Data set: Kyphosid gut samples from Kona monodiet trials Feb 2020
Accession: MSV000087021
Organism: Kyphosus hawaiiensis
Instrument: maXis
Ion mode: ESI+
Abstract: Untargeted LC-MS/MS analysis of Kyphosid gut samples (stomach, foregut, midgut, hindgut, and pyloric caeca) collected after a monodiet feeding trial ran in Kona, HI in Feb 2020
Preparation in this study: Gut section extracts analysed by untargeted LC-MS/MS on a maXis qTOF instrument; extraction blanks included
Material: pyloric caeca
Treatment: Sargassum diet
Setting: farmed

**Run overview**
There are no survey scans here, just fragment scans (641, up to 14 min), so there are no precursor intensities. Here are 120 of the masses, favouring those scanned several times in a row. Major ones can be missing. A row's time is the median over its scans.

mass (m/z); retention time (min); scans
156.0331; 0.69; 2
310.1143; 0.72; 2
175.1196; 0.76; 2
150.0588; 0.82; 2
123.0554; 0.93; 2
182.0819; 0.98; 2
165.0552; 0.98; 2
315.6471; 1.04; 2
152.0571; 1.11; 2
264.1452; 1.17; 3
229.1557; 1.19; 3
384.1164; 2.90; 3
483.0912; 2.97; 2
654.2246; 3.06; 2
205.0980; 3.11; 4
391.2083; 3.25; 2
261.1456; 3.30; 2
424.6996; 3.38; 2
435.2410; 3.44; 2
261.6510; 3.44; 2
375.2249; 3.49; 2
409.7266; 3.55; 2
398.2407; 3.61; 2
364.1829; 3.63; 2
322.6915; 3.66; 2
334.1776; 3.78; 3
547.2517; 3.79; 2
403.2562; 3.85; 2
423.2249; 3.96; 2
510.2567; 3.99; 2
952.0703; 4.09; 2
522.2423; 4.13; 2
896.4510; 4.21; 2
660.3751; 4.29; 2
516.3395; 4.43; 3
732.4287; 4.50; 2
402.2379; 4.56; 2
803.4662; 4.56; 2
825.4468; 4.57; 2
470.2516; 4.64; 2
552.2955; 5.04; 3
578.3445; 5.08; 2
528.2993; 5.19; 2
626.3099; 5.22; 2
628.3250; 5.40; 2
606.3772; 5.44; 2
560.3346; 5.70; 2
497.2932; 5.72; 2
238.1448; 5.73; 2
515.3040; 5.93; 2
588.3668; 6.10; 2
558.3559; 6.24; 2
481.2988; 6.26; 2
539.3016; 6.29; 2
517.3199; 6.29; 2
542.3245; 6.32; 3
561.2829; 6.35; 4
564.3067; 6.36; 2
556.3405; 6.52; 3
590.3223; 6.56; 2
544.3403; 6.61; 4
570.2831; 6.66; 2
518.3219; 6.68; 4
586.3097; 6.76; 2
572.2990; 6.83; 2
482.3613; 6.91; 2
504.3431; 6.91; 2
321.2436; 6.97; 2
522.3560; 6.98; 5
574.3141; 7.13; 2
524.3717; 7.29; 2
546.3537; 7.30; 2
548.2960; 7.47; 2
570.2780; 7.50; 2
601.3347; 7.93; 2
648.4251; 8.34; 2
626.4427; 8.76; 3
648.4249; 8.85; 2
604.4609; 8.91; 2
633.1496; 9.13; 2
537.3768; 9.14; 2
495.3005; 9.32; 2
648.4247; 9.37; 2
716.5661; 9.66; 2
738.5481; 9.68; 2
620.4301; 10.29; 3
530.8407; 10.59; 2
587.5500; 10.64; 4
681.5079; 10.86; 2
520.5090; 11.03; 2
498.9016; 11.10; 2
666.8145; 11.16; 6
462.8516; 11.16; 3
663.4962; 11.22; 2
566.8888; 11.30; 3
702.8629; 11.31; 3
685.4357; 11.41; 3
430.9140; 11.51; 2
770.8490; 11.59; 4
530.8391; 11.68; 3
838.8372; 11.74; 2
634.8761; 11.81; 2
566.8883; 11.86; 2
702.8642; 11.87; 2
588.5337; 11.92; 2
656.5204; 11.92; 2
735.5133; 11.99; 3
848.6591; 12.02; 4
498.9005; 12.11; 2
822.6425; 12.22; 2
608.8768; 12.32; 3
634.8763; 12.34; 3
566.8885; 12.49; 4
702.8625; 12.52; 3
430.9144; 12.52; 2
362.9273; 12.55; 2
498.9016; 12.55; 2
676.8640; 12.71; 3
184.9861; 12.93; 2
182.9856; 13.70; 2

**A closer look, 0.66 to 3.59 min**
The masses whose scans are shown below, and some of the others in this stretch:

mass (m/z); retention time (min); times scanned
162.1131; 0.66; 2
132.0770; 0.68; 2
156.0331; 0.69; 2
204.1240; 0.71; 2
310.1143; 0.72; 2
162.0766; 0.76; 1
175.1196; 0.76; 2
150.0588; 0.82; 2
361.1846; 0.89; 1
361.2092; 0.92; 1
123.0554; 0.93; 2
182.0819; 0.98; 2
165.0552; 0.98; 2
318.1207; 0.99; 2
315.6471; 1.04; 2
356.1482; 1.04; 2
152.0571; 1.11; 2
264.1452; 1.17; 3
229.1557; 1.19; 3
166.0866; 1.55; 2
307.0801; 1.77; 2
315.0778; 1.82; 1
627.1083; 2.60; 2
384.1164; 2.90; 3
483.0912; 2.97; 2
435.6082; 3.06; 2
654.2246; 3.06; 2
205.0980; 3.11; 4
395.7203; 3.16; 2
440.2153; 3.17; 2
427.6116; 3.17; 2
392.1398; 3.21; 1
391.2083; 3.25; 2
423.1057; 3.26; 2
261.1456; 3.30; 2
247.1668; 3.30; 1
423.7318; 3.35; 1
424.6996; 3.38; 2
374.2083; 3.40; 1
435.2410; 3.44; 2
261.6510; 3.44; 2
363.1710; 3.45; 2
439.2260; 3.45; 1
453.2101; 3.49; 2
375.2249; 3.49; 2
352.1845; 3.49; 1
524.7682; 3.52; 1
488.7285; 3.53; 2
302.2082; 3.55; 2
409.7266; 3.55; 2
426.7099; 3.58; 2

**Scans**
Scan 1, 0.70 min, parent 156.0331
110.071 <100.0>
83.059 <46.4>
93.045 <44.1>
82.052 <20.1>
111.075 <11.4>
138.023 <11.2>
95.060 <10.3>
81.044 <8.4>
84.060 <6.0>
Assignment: Neutral losses: H2O to 138.023. Small ions: 95.060 C5H7N2+, 93.045 C5H5N2+, 81.044 C4H5N2+.

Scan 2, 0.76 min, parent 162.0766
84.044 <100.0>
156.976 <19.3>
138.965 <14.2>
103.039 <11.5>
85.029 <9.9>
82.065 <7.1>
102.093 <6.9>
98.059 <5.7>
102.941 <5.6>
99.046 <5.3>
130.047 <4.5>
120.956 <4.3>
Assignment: Ion formula probably C6H12NO4+. The call may need more than this one scan.
Peaks:
  82.065 = C5H8N+ loss of CH4O4
  84.044 = C4H6NO+ loss of C2H6O3
  85.029 = C4H5O2+ loss of C2H7NO2
  103.039 = C4H7O3+ loss of C2H5NO
Possible structures for C6H11NO4 [M+H]+ (probability):
  Glutamic acid gamma methyl ester, COC(=O)CCC(N)C(=O)O (37%)
  none of these (63%)

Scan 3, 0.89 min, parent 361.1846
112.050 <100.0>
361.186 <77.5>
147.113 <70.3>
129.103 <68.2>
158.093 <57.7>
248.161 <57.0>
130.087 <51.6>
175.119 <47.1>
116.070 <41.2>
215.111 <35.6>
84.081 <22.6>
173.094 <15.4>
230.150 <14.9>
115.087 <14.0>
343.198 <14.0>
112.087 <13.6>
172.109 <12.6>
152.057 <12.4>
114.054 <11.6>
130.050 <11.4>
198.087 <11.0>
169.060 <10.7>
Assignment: Small ions: 169.060 C7H9N2O3+, 130.087 C6H12NO2+, 130.050 C5H8NO3+, 129.103 C6H13N2O+, 116.070 C5H10NO2+, 115.087 C5H11N2O+, 112.050 C4H6N3O+, 84.081 C5H10N+. Often a marker: 84.081 (lysine or pipecolate immonium); isomers are possible.

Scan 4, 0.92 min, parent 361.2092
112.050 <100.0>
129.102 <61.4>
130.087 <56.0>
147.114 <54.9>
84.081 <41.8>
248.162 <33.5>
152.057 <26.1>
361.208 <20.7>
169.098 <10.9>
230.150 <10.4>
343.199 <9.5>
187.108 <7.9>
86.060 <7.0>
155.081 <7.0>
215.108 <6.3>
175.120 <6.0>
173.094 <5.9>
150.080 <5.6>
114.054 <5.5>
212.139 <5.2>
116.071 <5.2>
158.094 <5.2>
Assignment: Ion formula probably C15H29N4O6+.
Peaks:
  84.081 = C5H10N+
  86.060 = C4H8NO+
  112.050 = C4H6N3O+
  116.071 = C5H10NO2+
  129.102 = C6H13N2O+
  130.087 = C6H12NO2+
  147.114 = C6H15N2O2+
  152.057 = C7H8N2O2+•
  155.081 = C7H11N2O2+
  169.098 = C8H13N2O2+ loss of C7H16N2O4
  187.108 = C8H15N2O3+ loss of C7H14N2O3
  212.139 = C10H18N3O2+ loss of C5H11NO4
  230.150 = C10H20N3O3+ loss of C5H9NO3
  248.162 = C10H22N3O4+ loss of C5H7NO2
  343.199 = C15H27N4O5+ loss of H2O
  361.208 = C15H29N4O6+ precursor
Possible structures for C15H28N4O6 [M+H]+ (probability):
  aspartylvalyllysine, CC(C)C(NC(=O)C(N)CC(=O)O)C(=O)NC(CCCCN)C(=O)O (21%)
  none of these (79%)

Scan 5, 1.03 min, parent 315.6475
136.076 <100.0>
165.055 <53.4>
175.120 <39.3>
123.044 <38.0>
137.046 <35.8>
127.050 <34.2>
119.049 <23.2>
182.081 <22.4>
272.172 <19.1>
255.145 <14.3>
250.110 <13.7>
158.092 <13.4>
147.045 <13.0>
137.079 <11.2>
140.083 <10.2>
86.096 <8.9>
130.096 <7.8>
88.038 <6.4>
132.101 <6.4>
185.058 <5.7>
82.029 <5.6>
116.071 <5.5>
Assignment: Small ions: 86.096 C5H12N+, 82.029 C4H4NO+.

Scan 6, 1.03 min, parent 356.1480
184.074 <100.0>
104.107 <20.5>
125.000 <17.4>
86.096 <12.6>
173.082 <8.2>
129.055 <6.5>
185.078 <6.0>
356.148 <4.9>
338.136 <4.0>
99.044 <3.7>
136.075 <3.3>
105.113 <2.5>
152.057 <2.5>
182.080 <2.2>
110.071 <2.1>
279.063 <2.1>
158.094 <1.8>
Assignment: A weak lead: LPC 5:1;O, C13H26NO8P, [M+H]+.
Peaks:
  86.096 = C5H12N+
  104.107 = C5H14NO+
  125.000 = C2H6O4P+
  129.055 = C6H9O3+
  173.082 = C8H13O4+ loss of C5H14NO4P
  184.074 = C5H15NO4P+ loss of C8H12O4
  338.136 = C13H25NO7P+ loss of H2O
  356.148 = C13H27NO8P+ precursor

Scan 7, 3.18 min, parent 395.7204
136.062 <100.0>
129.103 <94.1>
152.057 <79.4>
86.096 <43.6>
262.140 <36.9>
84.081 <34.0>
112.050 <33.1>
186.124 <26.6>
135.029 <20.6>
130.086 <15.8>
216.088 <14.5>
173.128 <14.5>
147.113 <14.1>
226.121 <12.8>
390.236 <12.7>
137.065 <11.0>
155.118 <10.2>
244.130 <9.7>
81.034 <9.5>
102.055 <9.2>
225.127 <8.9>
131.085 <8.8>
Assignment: Small ions: 112.050 C4H6N3O+, 102.055 C4H8NO2+, 86.096 C5H12N+, 84.081 C5H10N+. Often a marker: 84.081 (lysine or pipecolate immonium); isomers are possible.

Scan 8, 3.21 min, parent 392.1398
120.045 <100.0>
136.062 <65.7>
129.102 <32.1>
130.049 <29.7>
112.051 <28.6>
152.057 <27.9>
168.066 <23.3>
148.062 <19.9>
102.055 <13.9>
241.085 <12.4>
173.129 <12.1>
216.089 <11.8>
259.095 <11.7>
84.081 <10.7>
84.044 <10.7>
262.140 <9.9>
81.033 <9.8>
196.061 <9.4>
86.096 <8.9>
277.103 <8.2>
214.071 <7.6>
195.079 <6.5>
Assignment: Small ions: 102.055 C4H8NO2+, 86.096 C5H12N+, 84.081 C5H10N+.

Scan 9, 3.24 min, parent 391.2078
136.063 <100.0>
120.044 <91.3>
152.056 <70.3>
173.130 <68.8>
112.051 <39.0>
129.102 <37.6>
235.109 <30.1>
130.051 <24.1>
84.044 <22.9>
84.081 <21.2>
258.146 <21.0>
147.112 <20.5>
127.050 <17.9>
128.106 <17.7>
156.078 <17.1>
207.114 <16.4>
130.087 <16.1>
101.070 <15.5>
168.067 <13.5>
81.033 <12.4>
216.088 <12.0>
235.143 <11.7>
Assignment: Likely formula C17H30N2O8 ([M+H]+, ion C17H31N2O8+). This scan alone may not settle the call.
Peaks:
  81.033 = C5H5O+
  84.044 = C4H6NO+
  84.081 = C5H10N+
  120.044 = C7H6NO+
  127.050 = C5H7N2O2+
  128.106 = C7H14NO+
  129.102 = C6H13N2O+
  130.051 = C5H8NO3+
  130.087 = C6H12NO2+
  136.063 = C7H8N2O+•
  147.112 = C6H15N2O2+
  152.056 = C4H10NO5+
  168.067 = C8H10NO3+
  216.088 = C9H14NO5+ loss of C8H17NO3
Possible structures for C17H30N2O8 [M+H]+ (probability):
  CC(C)CC(NCC(=O)C(O)C(O)C(O)CO)C(=O)N1CCCC1C(=O)O (in silico) (14%)
  none of these (86%)

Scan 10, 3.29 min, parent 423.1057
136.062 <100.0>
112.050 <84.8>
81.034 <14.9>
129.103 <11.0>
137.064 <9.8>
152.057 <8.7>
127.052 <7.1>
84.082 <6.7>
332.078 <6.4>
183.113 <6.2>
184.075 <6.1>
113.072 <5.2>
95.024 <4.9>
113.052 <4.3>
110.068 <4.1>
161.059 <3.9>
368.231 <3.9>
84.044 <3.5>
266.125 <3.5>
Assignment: Small ions: 129.103 C6H13N2O+, 113.072 C5H9N2O+, 81.034 C5H5O+.

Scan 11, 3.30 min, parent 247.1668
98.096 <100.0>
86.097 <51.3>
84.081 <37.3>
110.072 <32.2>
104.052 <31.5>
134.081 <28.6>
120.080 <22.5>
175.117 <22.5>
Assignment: Ion formula probably C11H23N2O4+. This scan alone may not settle the call.
Peaks:
  84.081 = C5H10N+ loss of C6H13NO4
  86.097 = C5H12N+ loss of C6H11NO4
  98.096 = C6H12N+ loss of C5H11NO4
  120.080 = C8H10N+
  134.081 = C5H12NO3+ loss of C6H11NO

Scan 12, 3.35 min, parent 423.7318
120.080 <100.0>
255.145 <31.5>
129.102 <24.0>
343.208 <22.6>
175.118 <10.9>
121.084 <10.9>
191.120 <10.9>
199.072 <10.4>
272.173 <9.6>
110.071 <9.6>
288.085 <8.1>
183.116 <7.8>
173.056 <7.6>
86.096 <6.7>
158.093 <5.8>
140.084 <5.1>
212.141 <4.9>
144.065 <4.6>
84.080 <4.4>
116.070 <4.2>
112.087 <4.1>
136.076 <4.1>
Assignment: Small ions: 120.080 C8H10N+, 86.096 C5H12N+. Often a marker: 120.080 (phenylalanine immonium); isomers are possible.

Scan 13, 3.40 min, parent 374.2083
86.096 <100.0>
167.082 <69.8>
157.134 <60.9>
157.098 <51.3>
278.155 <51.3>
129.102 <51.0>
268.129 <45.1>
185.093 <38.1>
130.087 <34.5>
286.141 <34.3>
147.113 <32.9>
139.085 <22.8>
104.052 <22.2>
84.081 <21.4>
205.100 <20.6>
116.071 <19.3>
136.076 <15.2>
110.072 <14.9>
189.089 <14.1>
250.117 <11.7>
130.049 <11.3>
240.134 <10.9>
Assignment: Small ions: 116.071 C5H10NO2+, 86.096 C5H12N+, 84.081 C5H10N+. Often a marker: 86.096 (leucine or isoleucine immonium), 84.081 (lysine or pipecolate immonium); isomers are possible. Tentative formulas, best first: C20H28N3O4+, score 0.35.

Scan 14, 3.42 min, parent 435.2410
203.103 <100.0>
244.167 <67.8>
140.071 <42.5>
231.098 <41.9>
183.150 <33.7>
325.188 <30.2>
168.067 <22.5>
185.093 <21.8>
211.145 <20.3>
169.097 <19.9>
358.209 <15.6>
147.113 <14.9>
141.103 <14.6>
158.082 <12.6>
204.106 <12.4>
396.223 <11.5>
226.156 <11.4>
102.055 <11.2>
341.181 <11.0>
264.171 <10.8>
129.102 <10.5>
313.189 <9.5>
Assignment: Probably not a sample metabolite as such: magnesium adduct ion, MgC15H38N3O8Na+.

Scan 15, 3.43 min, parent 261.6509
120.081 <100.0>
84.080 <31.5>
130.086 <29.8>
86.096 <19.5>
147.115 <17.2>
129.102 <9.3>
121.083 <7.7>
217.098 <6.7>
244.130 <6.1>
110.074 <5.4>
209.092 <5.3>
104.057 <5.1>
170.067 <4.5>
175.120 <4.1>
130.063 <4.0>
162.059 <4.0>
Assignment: No confident match or formula.

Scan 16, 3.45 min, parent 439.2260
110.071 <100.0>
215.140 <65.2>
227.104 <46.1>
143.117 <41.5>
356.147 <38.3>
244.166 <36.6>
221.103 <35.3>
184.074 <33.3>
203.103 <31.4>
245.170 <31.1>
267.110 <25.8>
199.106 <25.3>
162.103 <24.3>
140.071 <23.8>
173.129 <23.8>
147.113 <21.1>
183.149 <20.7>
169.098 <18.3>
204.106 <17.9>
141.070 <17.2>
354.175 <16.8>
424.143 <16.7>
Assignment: Small ions: 141.070 C11H9+, 110.071 C5H8N3+. Often a marker: 110.071 (histidine immonium); isomers are possible.

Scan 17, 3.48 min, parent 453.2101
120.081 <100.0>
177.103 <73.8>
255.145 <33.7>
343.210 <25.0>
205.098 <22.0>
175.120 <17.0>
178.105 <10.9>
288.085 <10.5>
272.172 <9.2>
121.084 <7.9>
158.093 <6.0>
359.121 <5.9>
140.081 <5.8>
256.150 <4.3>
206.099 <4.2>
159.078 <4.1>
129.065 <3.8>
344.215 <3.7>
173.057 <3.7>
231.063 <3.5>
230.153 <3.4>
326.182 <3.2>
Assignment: Small ions: 140.081 C6H10N3O+, 120.081 C8H10N+. Often a marker: 120.081 (phenylalanine immonium); isomers are possible.

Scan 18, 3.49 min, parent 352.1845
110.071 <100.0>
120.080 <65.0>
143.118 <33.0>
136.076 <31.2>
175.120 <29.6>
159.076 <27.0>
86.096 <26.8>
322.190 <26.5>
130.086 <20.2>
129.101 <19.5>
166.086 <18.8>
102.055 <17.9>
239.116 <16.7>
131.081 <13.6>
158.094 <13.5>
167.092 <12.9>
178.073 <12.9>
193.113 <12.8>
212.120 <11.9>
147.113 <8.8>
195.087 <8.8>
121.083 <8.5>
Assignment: Small ions: 136.076 C8H10NO+, 131.081 C5H11N2O2+, 120.080 C8H10N+, 102.055 C4H8NO2+, 86.096 C5H12N+. Often a marker: 136.076 (tyrosine immonium), 120.080 (phenylalanine immonium), 86.096 (leucine or isoleucine immonium); isomers are possible.

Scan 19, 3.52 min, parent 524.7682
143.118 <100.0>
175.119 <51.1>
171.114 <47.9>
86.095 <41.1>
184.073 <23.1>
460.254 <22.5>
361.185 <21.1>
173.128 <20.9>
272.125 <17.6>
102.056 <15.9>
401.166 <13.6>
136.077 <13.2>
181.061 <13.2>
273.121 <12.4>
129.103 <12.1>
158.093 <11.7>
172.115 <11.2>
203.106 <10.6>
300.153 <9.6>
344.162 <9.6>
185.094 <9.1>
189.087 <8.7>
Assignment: Small ions: 136.077 C8H10NO+, 129.103 C6H13N2O+, 102.056 C4H8NO2+, 86.095 C5H12N+.

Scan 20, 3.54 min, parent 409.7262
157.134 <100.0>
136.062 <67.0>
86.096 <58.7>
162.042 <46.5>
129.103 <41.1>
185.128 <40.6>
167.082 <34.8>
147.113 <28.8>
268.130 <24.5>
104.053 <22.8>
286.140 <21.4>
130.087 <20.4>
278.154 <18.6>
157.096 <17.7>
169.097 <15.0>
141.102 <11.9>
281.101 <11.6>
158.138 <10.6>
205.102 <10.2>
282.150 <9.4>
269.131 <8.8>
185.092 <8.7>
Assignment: Small ions: 130.087 C6H12NO2+, 86.096 C5H12N+. Often a marker: 86.096 (leucine or isoleucine immonium); isomers are possible.

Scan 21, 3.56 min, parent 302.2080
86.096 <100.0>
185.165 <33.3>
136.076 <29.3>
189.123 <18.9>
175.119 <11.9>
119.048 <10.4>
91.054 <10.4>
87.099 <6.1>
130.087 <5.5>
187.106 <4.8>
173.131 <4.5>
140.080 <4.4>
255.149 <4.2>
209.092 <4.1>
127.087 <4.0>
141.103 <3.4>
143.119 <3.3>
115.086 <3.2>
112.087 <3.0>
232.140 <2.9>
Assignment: Likely formula C14H27N3O4 ([M+H]+, ion C14H28N3O4+). This scan alone may not settle the call.
Peaks:
  86.096 = C5H12N+
  91.054 = C7H7+
  127.087 = C6H11N2O+ loss of C8H17NO3
  130.087 = C6H12NO2+ loss of C8H16N2O2
  136.076 = C8H10NO+
  185.165 = C10H21N2O+ loss of C4H7NO3
  189.123 = C8H17N2O3+ loss of C6H11NO
Possible structures for C14H27N3O4 [M+H]+ (probability):
  Ala-Leu-Val, CC(C)CC(NC(=O)C(C)N)C(=O)NC(C(=O)O)C(C)C (10%)
  Ala-Ile-Val, CCC(C)C(NC(=O)C(C)N)C(=O)NC(C(=O)O)C(C)C (9%)
  none of these (81%)

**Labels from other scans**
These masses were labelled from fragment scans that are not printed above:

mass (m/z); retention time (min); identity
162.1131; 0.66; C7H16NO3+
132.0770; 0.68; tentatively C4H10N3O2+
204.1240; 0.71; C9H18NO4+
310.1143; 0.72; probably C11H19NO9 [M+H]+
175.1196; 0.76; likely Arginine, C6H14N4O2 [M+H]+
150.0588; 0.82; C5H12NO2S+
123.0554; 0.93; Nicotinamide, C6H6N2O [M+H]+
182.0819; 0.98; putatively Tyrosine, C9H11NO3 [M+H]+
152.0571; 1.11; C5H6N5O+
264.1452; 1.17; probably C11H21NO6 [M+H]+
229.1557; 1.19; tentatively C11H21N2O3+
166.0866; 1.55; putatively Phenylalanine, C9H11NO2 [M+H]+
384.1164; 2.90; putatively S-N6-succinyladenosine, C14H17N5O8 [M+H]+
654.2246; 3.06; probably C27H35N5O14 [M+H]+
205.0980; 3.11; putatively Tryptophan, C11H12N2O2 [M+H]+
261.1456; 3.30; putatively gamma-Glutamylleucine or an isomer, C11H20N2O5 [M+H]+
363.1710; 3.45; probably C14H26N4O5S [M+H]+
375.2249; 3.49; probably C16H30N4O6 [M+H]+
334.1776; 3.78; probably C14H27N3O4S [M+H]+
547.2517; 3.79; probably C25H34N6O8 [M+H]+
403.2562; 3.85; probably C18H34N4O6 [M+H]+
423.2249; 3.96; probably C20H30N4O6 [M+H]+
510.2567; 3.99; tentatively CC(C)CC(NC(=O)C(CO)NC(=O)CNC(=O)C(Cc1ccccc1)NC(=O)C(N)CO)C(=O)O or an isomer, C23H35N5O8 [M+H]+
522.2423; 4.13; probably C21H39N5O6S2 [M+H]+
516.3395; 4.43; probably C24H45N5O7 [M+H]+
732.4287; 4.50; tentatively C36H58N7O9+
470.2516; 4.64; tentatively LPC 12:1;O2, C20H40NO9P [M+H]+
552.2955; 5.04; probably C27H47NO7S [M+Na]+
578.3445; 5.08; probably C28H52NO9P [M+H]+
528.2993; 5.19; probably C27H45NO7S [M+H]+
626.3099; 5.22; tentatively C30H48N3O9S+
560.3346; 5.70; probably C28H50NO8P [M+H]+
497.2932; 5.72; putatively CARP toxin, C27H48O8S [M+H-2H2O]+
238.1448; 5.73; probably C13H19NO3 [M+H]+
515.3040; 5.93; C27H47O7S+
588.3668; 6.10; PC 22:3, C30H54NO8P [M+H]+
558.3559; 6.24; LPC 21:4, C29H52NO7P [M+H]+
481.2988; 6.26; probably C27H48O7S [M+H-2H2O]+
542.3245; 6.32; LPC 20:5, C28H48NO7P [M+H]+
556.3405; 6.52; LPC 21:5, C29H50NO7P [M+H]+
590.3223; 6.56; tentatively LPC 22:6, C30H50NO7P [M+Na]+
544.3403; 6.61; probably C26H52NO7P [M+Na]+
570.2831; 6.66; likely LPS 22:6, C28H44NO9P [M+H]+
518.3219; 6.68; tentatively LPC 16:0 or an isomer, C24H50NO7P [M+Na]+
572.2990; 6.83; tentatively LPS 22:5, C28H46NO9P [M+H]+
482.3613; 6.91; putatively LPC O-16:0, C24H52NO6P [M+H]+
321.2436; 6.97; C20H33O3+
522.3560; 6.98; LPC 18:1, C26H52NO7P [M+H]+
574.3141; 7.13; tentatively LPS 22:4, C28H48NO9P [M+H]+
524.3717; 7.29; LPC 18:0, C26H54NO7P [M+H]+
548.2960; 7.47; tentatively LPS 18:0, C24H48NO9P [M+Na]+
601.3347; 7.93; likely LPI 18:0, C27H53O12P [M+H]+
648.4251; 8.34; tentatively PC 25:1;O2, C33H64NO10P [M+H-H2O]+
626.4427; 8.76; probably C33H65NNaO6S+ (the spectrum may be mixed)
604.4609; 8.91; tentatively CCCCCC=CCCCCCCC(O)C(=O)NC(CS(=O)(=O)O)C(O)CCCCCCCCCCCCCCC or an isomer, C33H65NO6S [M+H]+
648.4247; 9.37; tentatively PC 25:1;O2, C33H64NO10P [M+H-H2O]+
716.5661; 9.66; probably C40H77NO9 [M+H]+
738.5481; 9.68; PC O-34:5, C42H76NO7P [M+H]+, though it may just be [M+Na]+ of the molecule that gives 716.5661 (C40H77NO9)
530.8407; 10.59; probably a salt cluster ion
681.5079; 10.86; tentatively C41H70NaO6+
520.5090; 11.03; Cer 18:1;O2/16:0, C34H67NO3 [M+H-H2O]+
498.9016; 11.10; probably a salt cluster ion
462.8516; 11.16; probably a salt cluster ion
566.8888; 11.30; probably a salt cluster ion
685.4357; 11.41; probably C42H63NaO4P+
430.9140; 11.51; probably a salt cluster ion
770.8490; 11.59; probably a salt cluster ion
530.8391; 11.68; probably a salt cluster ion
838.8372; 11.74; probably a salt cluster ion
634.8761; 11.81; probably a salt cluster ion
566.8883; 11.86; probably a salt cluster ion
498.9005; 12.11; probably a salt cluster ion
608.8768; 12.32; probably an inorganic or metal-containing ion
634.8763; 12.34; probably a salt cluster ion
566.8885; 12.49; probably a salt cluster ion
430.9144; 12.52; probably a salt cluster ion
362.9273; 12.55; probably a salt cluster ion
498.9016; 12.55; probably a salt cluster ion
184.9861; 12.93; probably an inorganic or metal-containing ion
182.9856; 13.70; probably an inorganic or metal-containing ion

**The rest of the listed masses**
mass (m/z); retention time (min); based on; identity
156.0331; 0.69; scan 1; unknown
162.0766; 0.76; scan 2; tentatively C6H12NO4+
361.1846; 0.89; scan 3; unknown
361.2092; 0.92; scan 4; tentatively C15H29N4O6+
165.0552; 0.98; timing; probably [M+H-NH3]+ of the molecule that gives 182.0819 (putatively Tyrosine)
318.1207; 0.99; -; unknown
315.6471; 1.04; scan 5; unknown
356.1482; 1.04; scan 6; tentatively LPC 5:1;O, C13H26NO8P [M+H]+
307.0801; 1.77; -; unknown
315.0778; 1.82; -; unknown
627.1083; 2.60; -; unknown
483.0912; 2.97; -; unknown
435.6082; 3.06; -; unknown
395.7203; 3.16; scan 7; unknown
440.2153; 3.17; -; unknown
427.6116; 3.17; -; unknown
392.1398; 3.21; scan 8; unknown
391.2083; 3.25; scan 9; probably C17H30N2O8 [M+H]+
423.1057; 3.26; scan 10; unknown
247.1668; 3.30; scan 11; tentatively C11H23N2O4+
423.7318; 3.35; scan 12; unknown
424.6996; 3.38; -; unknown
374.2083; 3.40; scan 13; unknown
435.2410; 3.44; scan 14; probably a magnesium adduct ion
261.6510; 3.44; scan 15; unknown
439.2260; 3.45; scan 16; unknown
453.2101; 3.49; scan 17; unknown
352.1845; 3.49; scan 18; unknown
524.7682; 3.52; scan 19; unknown
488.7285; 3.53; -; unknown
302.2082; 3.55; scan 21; probably C14H27N3O4 [M+H]+
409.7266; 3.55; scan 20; unknown
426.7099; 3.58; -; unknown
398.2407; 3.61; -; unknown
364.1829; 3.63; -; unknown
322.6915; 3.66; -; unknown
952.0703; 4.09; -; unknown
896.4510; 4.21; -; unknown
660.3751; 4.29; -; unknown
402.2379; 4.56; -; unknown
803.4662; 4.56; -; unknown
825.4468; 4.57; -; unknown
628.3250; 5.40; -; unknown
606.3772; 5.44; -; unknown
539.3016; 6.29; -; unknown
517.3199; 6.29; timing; probably [M+H]+ of the molecule that gives 481.2988 (C27H48O7S)
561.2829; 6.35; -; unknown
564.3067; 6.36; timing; probably [M+Na]+ of the molecule that gives 542.3245 (LPC 20:5)
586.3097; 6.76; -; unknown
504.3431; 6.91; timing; probably [M+Na]+ of the molecule that gives 482.3613 (putatively LPC O-16:0)
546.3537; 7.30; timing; probably [M+Na]+ of the molecule that gives 524.3717 (LPC 18:0)
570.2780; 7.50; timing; probably [M+2Na-H]+ of the molecule that gives 548.2960 (tentatively LPS 18:0)
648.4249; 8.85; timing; probably [M+2Na-H]+ of the molecule that gives 604.4609 (C33H65NO6S)
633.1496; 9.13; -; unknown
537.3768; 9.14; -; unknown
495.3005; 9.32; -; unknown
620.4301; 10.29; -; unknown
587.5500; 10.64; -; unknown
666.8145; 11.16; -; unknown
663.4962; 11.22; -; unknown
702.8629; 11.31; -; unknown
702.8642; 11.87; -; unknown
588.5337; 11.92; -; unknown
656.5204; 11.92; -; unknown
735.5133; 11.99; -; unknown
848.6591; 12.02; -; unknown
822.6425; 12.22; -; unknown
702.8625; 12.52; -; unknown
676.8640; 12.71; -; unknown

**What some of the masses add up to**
- At 0.98 min, 2 masses probably come from one molecule, putatively Tyrosine (C9H11NO3): 182.0819 [M+H]+ and 165.0552 [M+H-NH3]+.
- At 6.26 min, 2 masses probably come from one molecule, C27H48O7S: 481.2988 [M+H-2H2O]+ and 517.3199 [M+H]+.
- At 6.32 min, 2 masses probably come from one molecule, LPC 20:5 (C28H48NO7P): 542.3245 [M+H]+ and 564.3067 [M+Na]+.
- At 6.91 min, 2 masses probably come from one molecule, putatively LPC O-16:0 (C24H52NO6P): 482.3613 [M+H]+ and 504.3431 [M+Na]+.
- At 7.29 min, 2 masses probably come from one molecule, LPC 18:0 (C26H54NO7P): 524.3717 [M+H]+ and 546.3537 [M+Na]+.
- At 7.47 min, 2 masses probably come from one molecule, tentatively LPS 18:0 (C24H48NO9P): 548.2960 [M+Na]+ and 570.2780 [M+2Na-H]+.
- At 8.91 min, 2 masses probably come from one molecule, tentatively CCCCCC=CCCCCCCC(O)C(=O)NC(CS(=O)(=O)O)C(O)CCCCCCCCCCCCCCC or an isomer (C33H65NO6S): 604.4609 [M+H]+ and 648.4249 [M+2Na-H]+.